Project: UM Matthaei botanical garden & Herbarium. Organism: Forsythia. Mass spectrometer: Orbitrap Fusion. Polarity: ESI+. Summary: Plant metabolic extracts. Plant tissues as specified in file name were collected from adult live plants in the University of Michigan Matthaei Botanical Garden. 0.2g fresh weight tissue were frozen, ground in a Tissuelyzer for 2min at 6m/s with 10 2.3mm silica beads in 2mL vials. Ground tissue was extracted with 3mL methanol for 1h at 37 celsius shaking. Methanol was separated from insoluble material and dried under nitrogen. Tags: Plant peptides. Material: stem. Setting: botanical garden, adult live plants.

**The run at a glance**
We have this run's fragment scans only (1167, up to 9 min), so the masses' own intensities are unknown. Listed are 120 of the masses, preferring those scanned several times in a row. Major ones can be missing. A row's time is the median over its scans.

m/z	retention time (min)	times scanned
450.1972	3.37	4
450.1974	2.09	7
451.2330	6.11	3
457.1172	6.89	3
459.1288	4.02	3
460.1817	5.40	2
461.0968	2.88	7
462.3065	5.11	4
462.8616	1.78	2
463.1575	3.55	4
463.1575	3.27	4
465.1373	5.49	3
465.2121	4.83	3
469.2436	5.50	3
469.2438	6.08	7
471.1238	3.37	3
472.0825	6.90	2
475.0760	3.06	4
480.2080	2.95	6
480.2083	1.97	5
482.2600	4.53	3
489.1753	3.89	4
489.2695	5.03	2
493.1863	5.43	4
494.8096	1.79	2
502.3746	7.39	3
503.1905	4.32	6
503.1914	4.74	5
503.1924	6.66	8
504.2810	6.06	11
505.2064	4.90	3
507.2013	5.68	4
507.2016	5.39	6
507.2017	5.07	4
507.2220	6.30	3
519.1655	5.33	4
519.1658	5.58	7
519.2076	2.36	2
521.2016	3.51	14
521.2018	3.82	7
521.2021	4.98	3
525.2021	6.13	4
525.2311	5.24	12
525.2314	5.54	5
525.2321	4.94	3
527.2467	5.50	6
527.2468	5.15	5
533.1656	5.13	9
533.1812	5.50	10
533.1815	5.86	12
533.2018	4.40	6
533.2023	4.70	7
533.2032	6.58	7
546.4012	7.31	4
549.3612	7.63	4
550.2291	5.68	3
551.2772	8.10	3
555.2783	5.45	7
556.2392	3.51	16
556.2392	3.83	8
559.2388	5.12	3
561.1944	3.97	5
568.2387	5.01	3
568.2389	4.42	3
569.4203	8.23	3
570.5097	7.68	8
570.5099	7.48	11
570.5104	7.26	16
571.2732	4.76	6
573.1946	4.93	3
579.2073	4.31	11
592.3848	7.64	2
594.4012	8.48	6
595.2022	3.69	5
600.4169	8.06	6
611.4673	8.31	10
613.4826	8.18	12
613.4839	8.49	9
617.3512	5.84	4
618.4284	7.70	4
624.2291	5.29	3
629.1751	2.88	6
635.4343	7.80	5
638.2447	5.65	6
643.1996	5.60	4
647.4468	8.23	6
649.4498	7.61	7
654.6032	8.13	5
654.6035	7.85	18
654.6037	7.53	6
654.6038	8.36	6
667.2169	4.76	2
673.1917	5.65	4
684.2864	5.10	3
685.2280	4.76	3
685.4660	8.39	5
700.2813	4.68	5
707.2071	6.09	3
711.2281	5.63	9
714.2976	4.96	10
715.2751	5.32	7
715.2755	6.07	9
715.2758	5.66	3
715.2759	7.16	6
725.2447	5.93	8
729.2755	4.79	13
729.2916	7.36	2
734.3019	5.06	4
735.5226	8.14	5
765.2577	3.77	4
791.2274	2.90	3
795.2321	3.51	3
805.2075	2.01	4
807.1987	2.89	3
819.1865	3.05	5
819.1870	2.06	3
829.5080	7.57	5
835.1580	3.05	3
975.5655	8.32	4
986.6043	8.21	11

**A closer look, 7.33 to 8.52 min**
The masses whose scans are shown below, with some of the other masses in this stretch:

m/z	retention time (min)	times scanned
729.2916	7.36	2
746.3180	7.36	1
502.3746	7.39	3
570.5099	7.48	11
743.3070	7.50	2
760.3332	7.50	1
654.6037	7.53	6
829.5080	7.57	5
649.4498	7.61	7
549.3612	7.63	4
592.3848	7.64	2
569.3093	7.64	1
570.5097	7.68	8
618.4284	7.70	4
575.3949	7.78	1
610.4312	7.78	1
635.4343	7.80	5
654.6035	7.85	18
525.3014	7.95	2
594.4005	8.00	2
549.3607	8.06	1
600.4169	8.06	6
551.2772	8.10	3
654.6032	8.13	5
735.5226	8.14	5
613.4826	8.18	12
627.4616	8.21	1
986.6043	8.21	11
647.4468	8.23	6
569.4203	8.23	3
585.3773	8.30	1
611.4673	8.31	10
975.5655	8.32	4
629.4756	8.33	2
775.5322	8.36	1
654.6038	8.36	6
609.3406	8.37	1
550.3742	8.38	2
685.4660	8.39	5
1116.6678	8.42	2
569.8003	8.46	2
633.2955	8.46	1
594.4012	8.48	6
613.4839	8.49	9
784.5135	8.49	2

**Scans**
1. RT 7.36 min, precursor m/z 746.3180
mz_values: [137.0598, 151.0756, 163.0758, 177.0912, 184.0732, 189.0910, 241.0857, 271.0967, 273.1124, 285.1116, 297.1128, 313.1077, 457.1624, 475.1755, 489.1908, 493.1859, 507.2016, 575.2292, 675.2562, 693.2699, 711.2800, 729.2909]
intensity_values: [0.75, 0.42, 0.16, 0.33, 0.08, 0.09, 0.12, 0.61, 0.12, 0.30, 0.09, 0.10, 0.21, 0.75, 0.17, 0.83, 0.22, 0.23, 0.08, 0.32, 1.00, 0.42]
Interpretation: Neutral losses: NH3 to 729.2909, H2O + NH3 to 711.2800. Likely formula C41H44O12 ([M+NH4]+, ion C41H48NO12+). Class: Furanoid lignans.
Candidates for C41H44O12 [M+NH4]+, with the chance of each:
  COc1cc(CC2COC(=O)C2Cc2cc(OC)c(O)c(-c3cc(CC4C(=O)OCC4Cc4ccc(OC)c(OC)c4)cc(OC)c3O)c2)ccc1O, p=0.14
  COc1cc(CC2C(=O)OCC2Cc2cc(OC)c(O)c(-c3cc(CC4C(=O)OCC4Cc4ccc(OC)c(OC)c4)cc(OC)c3O)c2)ccc1O, p=0.09
  something else, p=0.77

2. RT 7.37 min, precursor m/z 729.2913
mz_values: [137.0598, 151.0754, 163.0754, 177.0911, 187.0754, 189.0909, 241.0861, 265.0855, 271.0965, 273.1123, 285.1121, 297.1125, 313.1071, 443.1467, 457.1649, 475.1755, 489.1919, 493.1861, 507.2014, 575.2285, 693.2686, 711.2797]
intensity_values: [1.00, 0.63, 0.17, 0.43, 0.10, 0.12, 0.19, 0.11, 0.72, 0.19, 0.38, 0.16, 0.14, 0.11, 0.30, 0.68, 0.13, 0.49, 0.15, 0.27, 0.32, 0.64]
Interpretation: Appears at about the same time as scan 1, and the two masses fit one molecule, C41H44O12, as [M+NH4]+ there and [M+H]+ here. Neutral losses: H2O to 711.2797, 2 H2O to 693.2686. [M+H]+ of C41H44O12; a weak lead is COc1cc(CC2COC(=O)C2Cc2cc(OC)c(O)c(-c3cc(CC4C(=O)OCC4Cc4ccc(OC)c(OC)c4)cc(OC)c3O)c2)ccc1O or something close to it. Class: Furanoid lignans.
Candidates for C41H44O12 [M+H]+, with the chance of each:
  COc1cc(CC2COC(=O)C2Cc2cc(OC)c(O)c(-c3cc(CC4C(=O)OCC4Cc4ccc(OC)c(OC)c4)cc(OC)c3O)c2)ccc1O, p=0.08
  COc1cc(CC2C(=O)OCC2Cc2cc(OC)c(O)c(-c3cc(CC4C(=O)OCC4Cc4ccc(OC)c(OC)c4)cc(OC)c3O)c2)ccc1O, p=0.08
  something else, p=0.84

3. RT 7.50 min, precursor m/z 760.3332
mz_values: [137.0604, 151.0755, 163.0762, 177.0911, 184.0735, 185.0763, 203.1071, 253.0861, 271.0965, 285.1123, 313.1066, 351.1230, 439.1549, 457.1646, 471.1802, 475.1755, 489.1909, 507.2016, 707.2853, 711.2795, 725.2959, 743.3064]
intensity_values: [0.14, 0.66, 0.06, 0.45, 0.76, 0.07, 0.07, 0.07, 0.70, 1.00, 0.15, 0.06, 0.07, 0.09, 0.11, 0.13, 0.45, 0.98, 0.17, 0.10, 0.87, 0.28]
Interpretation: Neutral losses: NH3 to 743.3064, H2O + NH3 to 725.2959. By mass alone: 137.0604 C8H9O2+.

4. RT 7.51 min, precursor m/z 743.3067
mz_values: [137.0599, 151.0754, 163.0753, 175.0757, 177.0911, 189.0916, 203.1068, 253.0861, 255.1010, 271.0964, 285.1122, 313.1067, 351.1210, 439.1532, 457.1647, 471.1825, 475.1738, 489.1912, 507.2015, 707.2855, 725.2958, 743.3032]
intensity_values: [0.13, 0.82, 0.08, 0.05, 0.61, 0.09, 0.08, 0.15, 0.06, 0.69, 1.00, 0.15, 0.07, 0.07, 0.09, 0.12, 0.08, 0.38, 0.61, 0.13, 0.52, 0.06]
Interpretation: Neutral losses: H2O to 725.2958, 2 H2O to 707.2855. [M+H]+ of C42H46O12; a weak lead is diarctigenin, COc1ccc(CC2COC(=O)C2Cc2cc(OC)c(O)c(-c3cc(CC4C(=O)OCC4Cc4ccc(OC)c(OC)c4)cc(OC)c3O)c2)cc1OC or something close to it. Class: Furanoid lignans.
Candidates for C42H46O12 [M+H]+, with the chance of each:
  diarctigenin, COc1ccc(CC2COC(=O)C2Cc2cc(OC)c(O)c(-c3cc(CC4C(=O)OCC4Cc4ccc(OC)c(OC)c4)cc(OC)c3O)c2)cc1OC, p=0.43
  something else, p=0.57

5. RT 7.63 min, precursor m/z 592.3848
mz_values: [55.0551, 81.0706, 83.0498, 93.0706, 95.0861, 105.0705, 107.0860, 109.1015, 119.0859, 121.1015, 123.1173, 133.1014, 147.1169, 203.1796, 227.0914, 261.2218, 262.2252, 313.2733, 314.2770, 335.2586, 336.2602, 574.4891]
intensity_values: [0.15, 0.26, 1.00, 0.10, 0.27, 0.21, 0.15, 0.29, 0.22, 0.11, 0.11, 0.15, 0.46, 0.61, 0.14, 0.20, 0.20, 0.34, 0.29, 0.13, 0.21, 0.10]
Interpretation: Likely formula C33H50O8 ([M+NH4]+, ion C33H54NO8+).

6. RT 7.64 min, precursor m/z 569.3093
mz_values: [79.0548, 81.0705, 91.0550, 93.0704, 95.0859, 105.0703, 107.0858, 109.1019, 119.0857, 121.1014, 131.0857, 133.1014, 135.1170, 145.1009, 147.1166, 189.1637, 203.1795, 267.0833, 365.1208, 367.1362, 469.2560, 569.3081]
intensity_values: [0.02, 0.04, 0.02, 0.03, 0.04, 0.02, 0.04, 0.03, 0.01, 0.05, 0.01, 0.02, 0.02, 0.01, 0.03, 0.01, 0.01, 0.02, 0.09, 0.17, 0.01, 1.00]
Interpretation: By mass alone: 121.1014 C9H13+, 109.1019 C8H13+, 107.0858 C8H11+, 95.0859 C7H11+, 81.0705 C6H9+. Tentative formulas, best first: C26H50O11P+, score 0.53; C31H46NaO8+, score 0.09. The first would be C26H49O11P as [M+H]+.

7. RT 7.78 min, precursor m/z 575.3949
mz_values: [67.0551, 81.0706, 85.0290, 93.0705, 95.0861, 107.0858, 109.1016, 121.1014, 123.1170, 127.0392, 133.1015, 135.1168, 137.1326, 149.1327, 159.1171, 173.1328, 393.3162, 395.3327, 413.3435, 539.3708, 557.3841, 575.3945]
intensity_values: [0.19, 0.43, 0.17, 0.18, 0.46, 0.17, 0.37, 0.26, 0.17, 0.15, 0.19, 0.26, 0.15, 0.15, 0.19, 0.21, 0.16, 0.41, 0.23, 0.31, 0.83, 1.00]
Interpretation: Ion formula C34H55O7+; adduct and structure open.

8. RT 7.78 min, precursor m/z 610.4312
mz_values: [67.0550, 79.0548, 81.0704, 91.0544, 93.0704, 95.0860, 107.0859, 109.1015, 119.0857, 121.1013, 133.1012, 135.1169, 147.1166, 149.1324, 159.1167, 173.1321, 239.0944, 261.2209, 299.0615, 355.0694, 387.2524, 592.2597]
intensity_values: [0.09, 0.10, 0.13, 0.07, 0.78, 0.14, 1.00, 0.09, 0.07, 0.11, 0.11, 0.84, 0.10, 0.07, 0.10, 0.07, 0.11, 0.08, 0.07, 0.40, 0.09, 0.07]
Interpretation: Likely formula C34H56O8 ([M+NH4]+, ion C34H60NO8+).

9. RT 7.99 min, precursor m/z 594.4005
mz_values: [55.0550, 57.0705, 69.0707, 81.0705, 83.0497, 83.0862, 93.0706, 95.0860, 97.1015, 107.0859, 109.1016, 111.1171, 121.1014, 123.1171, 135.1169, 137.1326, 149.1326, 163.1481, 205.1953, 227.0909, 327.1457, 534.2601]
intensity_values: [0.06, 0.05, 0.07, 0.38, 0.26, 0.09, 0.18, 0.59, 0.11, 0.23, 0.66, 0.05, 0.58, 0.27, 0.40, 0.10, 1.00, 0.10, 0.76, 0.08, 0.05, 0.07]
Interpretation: Likely formula C33H52O8 ([M+NH4]+, ion C33H56NO8+).

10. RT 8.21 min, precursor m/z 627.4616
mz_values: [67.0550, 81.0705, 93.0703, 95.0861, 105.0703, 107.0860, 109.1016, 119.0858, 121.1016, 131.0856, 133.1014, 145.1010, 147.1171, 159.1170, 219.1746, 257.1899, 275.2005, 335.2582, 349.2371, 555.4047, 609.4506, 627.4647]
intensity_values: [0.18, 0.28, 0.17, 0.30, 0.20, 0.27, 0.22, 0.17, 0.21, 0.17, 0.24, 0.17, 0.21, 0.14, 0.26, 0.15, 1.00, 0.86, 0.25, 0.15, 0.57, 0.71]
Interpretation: Tentative composition C39H63O6+.

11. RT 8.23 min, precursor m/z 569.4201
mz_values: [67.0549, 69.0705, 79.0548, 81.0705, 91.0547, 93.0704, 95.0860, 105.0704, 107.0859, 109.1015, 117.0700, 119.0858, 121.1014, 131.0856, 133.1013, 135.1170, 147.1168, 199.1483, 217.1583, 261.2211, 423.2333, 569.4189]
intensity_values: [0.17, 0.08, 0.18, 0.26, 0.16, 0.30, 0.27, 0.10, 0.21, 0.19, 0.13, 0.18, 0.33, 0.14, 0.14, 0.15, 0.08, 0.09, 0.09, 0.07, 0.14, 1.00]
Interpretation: Ion formula C36H57O5+; adduct and structure open.

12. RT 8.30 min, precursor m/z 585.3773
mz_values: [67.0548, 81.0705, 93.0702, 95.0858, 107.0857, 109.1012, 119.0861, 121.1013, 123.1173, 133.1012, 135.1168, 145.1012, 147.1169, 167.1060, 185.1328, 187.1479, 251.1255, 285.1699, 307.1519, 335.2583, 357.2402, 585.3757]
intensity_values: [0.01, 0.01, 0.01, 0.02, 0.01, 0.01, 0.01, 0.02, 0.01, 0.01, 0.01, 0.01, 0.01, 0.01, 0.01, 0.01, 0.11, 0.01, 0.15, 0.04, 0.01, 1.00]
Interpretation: By mass alone: 121.1013 C9H13+, 109.1012 C8H13+, 107.0857 C8H11+, 95.0858 C7H11+, 93.0702 C7H9+. Tentative formulas, best first: C33H54NaO7+, score 0.18.

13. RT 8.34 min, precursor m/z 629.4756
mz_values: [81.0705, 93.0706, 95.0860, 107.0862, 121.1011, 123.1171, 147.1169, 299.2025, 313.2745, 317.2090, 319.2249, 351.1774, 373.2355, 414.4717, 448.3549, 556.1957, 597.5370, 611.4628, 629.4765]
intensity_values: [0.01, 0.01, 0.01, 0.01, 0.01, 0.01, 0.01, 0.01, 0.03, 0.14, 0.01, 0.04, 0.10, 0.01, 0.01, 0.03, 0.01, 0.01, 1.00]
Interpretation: Likely formula C37H66O6 ([M+Na]+, ion C37H66NaO6+). Class: Glycerolipids.

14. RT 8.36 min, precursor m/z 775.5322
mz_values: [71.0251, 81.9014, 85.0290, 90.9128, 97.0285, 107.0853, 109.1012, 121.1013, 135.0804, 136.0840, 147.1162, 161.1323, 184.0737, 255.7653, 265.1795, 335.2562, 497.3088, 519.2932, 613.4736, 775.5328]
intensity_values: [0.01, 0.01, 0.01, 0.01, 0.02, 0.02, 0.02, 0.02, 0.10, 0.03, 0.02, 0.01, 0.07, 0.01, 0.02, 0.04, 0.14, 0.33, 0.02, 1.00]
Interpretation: By mass alone: 147.1162 C11H15+, 121.1013 C9H13+, 109.1012 C8H13+, 107.0853 C8H11+, 97.0285 C5H5O2+.

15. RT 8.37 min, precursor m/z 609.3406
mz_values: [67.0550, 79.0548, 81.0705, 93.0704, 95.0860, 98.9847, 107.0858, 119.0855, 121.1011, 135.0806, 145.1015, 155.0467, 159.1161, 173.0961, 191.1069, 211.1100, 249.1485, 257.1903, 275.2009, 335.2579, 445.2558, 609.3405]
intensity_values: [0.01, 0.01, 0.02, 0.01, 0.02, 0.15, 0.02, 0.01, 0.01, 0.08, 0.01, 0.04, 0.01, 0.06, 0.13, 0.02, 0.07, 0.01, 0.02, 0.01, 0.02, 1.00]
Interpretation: By mass alone: 135.0806 C9H11O+, 121.1011 C9H13+, 107.0858 C8H11+, 95.0860 C7H11+, 81.0705 C6H9+. Tentative formulas, best first: C29H54O11P+, score 0.26.

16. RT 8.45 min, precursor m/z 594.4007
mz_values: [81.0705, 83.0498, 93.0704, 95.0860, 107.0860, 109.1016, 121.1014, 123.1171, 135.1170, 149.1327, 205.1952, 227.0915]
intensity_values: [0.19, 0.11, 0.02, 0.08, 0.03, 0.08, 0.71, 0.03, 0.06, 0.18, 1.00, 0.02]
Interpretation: Likely formula C33H52O8 ([M+NH4]+, ion C33H56NO8+).

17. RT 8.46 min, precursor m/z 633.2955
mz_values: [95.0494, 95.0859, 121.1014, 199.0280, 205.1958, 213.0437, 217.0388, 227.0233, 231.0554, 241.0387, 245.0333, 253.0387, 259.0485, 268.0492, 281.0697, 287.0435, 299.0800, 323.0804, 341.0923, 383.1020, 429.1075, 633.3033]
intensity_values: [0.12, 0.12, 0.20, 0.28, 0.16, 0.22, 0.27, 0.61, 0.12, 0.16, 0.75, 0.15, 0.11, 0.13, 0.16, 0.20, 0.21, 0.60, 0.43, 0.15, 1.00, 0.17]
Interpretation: By mass alone: 121.1014 C9H13+, 95.0859 C7H11+, 95.0494 C6H7O+. Tentative formulas, best first: C30H51O10P2+, score 0.11.

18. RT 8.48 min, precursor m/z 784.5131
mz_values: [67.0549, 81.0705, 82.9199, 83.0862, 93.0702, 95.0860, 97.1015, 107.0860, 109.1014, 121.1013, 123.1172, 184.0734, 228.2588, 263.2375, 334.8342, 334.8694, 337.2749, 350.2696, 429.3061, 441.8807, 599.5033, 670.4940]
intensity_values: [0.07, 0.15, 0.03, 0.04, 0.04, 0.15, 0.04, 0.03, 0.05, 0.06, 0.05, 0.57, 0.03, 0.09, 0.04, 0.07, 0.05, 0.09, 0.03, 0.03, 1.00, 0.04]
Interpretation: phosphatidylserine; PS 36:4; C42H74NO10P; [M+H]+. Only the total of carbons and double bonds is known.

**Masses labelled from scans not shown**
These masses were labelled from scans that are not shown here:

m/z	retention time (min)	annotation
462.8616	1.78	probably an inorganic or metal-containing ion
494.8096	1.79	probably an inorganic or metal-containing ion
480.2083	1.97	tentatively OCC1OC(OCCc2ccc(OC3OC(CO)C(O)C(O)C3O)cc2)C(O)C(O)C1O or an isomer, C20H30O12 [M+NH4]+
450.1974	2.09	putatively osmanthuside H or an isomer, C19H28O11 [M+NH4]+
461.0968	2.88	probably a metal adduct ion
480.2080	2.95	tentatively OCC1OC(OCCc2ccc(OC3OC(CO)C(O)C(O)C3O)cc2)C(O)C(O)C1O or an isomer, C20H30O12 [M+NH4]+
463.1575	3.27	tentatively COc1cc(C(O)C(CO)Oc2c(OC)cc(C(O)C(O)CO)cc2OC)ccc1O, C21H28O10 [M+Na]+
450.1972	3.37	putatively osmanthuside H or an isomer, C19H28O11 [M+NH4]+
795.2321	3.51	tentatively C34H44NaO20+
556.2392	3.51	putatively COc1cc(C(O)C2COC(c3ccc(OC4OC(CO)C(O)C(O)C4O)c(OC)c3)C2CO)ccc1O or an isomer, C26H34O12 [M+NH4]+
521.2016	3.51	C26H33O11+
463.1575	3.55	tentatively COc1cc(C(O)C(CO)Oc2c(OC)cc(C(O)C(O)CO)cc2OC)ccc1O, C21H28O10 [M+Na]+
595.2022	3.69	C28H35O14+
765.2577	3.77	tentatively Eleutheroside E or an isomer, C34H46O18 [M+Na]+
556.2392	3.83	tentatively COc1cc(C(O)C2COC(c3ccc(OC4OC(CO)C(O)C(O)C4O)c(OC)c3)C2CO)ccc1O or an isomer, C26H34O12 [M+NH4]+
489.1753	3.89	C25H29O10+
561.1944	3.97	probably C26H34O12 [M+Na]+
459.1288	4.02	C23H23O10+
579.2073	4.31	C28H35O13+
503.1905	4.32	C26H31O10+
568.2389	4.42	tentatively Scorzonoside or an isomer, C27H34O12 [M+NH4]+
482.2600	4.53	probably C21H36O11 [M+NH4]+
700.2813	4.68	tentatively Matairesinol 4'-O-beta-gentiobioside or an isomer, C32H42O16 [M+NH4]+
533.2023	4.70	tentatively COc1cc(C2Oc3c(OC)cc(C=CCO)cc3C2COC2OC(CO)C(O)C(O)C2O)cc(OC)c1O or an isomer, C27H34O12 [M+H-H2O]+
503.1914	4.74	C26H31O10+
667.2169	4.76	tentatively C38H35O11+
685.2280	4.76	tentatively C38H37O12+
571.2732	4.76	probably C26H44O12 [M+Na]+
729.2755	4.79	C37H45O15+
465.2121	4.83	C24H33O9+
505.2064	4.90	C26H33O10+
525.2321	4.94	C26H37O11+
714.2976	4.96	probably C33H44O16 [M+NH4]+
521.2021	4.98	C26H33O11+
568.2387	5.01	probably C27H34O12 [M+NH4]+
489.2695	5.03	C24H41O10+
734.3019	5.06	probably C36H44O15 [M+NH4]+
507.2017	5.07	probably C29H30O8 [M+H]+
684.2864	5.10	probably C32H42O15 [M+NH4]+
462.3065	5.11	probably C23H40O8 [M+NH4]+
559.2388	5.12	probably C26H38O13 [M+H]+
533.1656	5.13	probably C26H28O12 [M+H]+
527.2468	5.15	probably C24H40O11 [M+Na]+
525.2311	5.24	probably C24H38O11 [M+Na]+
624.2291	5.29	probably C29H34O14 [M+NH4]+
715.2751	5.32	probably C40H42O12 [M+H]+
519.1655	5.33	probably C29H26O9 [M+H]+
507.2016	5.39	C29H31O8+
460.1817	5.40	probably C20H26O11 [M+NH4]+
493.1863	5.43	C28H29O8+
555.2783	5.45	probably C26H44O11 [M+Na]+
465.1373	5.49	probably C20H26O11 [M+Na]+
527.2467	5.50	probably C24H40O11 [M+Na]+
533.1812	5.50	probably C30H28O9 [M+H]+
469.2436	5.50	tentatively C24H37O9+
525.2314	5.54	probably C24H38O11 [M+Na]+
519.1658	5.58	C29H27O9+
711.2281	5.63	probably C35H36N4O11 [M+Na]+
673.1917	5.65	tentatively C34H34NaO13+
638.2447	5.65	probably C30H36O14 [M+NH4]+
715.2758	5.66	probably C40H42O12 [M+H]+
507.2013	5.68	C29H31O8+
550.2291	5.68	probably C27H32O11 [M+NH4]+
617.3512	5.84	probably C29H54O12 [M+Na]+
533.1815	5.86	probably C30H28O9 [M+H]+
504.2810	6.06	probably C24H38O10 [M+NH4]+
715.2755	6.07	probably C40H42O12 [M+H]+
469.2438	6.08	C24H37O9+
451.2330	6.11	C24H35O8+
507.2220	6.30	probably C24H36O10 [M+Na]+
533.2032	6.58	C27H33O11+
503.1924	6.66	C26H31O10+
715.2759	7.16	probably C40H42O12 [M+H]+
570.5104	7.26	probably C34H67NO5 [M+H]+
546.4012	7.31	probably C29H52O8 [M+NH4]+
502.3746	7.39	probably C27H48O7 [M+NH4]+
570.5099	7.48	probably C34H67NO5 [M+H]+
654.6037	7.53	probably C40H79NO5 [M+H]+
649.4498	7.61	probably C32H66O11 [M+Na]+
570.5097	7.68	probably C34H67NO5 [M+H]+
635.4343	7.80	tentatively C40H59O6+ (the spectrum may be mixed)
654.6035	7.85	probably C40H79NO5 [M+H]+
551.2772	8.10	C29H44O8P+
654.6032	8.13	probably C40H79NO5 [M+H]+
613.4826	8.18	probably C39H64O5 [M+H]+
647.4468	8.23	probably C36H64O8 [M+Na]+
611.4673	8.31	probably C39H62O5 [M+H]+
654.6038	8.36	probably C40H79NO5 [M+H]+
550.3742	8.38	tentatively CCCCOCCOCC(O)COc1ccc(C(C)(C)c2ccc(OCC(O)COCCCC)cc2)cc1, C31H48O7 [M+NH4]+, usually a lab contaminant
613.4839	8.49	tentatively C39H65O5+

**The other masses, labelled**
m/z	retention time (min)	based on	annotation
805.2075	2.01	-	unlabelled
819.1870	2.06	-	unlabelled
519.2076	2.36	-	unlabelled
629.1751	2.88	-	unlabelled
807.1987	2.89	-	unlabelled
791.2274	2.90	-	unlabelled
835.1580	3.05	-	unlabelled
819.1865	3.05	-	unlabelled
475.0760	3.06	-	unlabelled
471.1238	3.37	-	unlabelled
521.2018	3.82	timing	probably [M+H-H2O]+ of the molecule that gives 556.2392 (C26H34O12)
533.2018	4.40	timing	probably [M+H-H2O]+ of the molecule that gives 568.2389 (tentatively Scorzonoside or an isomer)
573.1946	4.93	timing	probably [M+Na]+ of the molecule that gives 568.2387 (C27H34O12)
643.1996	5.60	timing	probably [M+Na]+ of the molecule that gives 638.2447 (C30H36O14)
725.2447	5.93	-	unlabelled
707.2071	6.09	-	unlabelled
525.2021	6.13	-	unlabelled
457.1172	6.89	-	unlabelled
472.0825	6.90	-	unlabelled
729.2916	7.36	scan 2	tentatively COc1cc(CC2COC(=O)C2Cc2cc(OC)c(O)c(-c3cc(CC4C(=O)OCC4Cc4ccc(OC)c(OC)c4)cc(OC)c3O)c2)ccc1O or an isomer, C41H44O12 [M+H]+
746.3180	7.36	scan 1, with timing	probably [M+NH4]+ of the molecule that gives 729.2916 (C41H44O12)
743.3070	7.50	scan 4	tentatively diarctigenin or an isomer, C42H46O12 [M+H]+
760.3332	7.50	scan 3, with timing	probably [M+NH4]+ of the molecule that gives 743.3070 (tentatively diarctigenin or an isomer)
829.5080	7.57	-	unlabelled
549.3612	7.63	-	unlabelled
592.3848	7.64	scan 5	probably C33H50O8 [M+NH4]+
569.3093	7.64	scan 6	unlabelled
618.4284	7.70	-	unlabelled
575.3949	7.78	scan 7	C34H55O7+
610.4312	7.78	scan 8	probably C34H56O8 [M+NH4]+
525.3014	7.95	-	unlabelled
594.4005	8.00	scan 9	probably C33H52O8 [M+NH4]+
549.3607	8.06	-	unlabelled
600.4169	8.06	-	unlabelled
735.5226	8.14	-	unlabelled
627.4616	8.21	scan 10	tentatively C39H63O6+
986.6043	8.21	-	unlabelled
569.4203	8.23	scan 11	C36H57O5+
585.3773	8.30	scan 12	unlabelled
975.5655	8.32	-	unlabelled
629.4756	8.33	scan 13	probably C37H66O6 [M+Na]+
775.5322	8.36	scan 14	unlabelled
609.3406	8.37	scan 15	unlabelled
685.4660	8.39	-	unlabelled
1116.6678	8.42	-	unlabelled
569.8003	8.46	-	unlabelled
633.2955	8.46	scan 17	unlabelled
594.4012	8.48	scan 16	probably C33H52O8 [M+NH4]+
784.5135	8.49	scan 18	PS 36:4, C42H74NO10P [M+H]+

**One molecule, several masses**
- At 3.83 min, 2 masses probably come from one molecule, tentatively COc1cc(C(O)C2COC(c3ccc(OC4OC(CO)C(O)C(O)C4O)c(OC)c3)C2CO)ccc1O or an isomer (C26H34O12): 556.2392 [M+NH4]+ and 521.2018 [M+H-H2O]+.
- At 4.42 min, 2 masses probably come from one molecule, tentatively Scorzonoside or an isomer (C27H34O12): 568.2389 [M+NH4]+ and 533.2018 [M+H-H2O]+.
- At 5.01 min, 2 masses probably come from one molecule, C27H34O12: 568.2387 [M+NH4]+ and 573.1946 [M+Na]+.
- At 5.65 min, 2 masses probably come from one molecule, C30H36O14: 638.2447 [M+NH4]+ and 643.1996 [M+Na]+.
- At 7.36 min, 2 masses probably come from one molecule, tentatively COc1cc(CC2COC(=O)C2Cc2cc(OC)c(O)c(-c3cc(CC4C(=O)OCC4Cc4ccc(OC)c(OC)c4)cc(OC)c3O)c2)ccc1O or an isomer (C41H44O12): 729.2916 [M+H]+ and 746.3180 [M+NH4]+.
- At 7.50 min, 2 masses probably come from one molecule, tentatively diarctigenin or an isomer (C42H46O12): 743.3070 [M+H]+ and 760.3332 [M+NH4]+.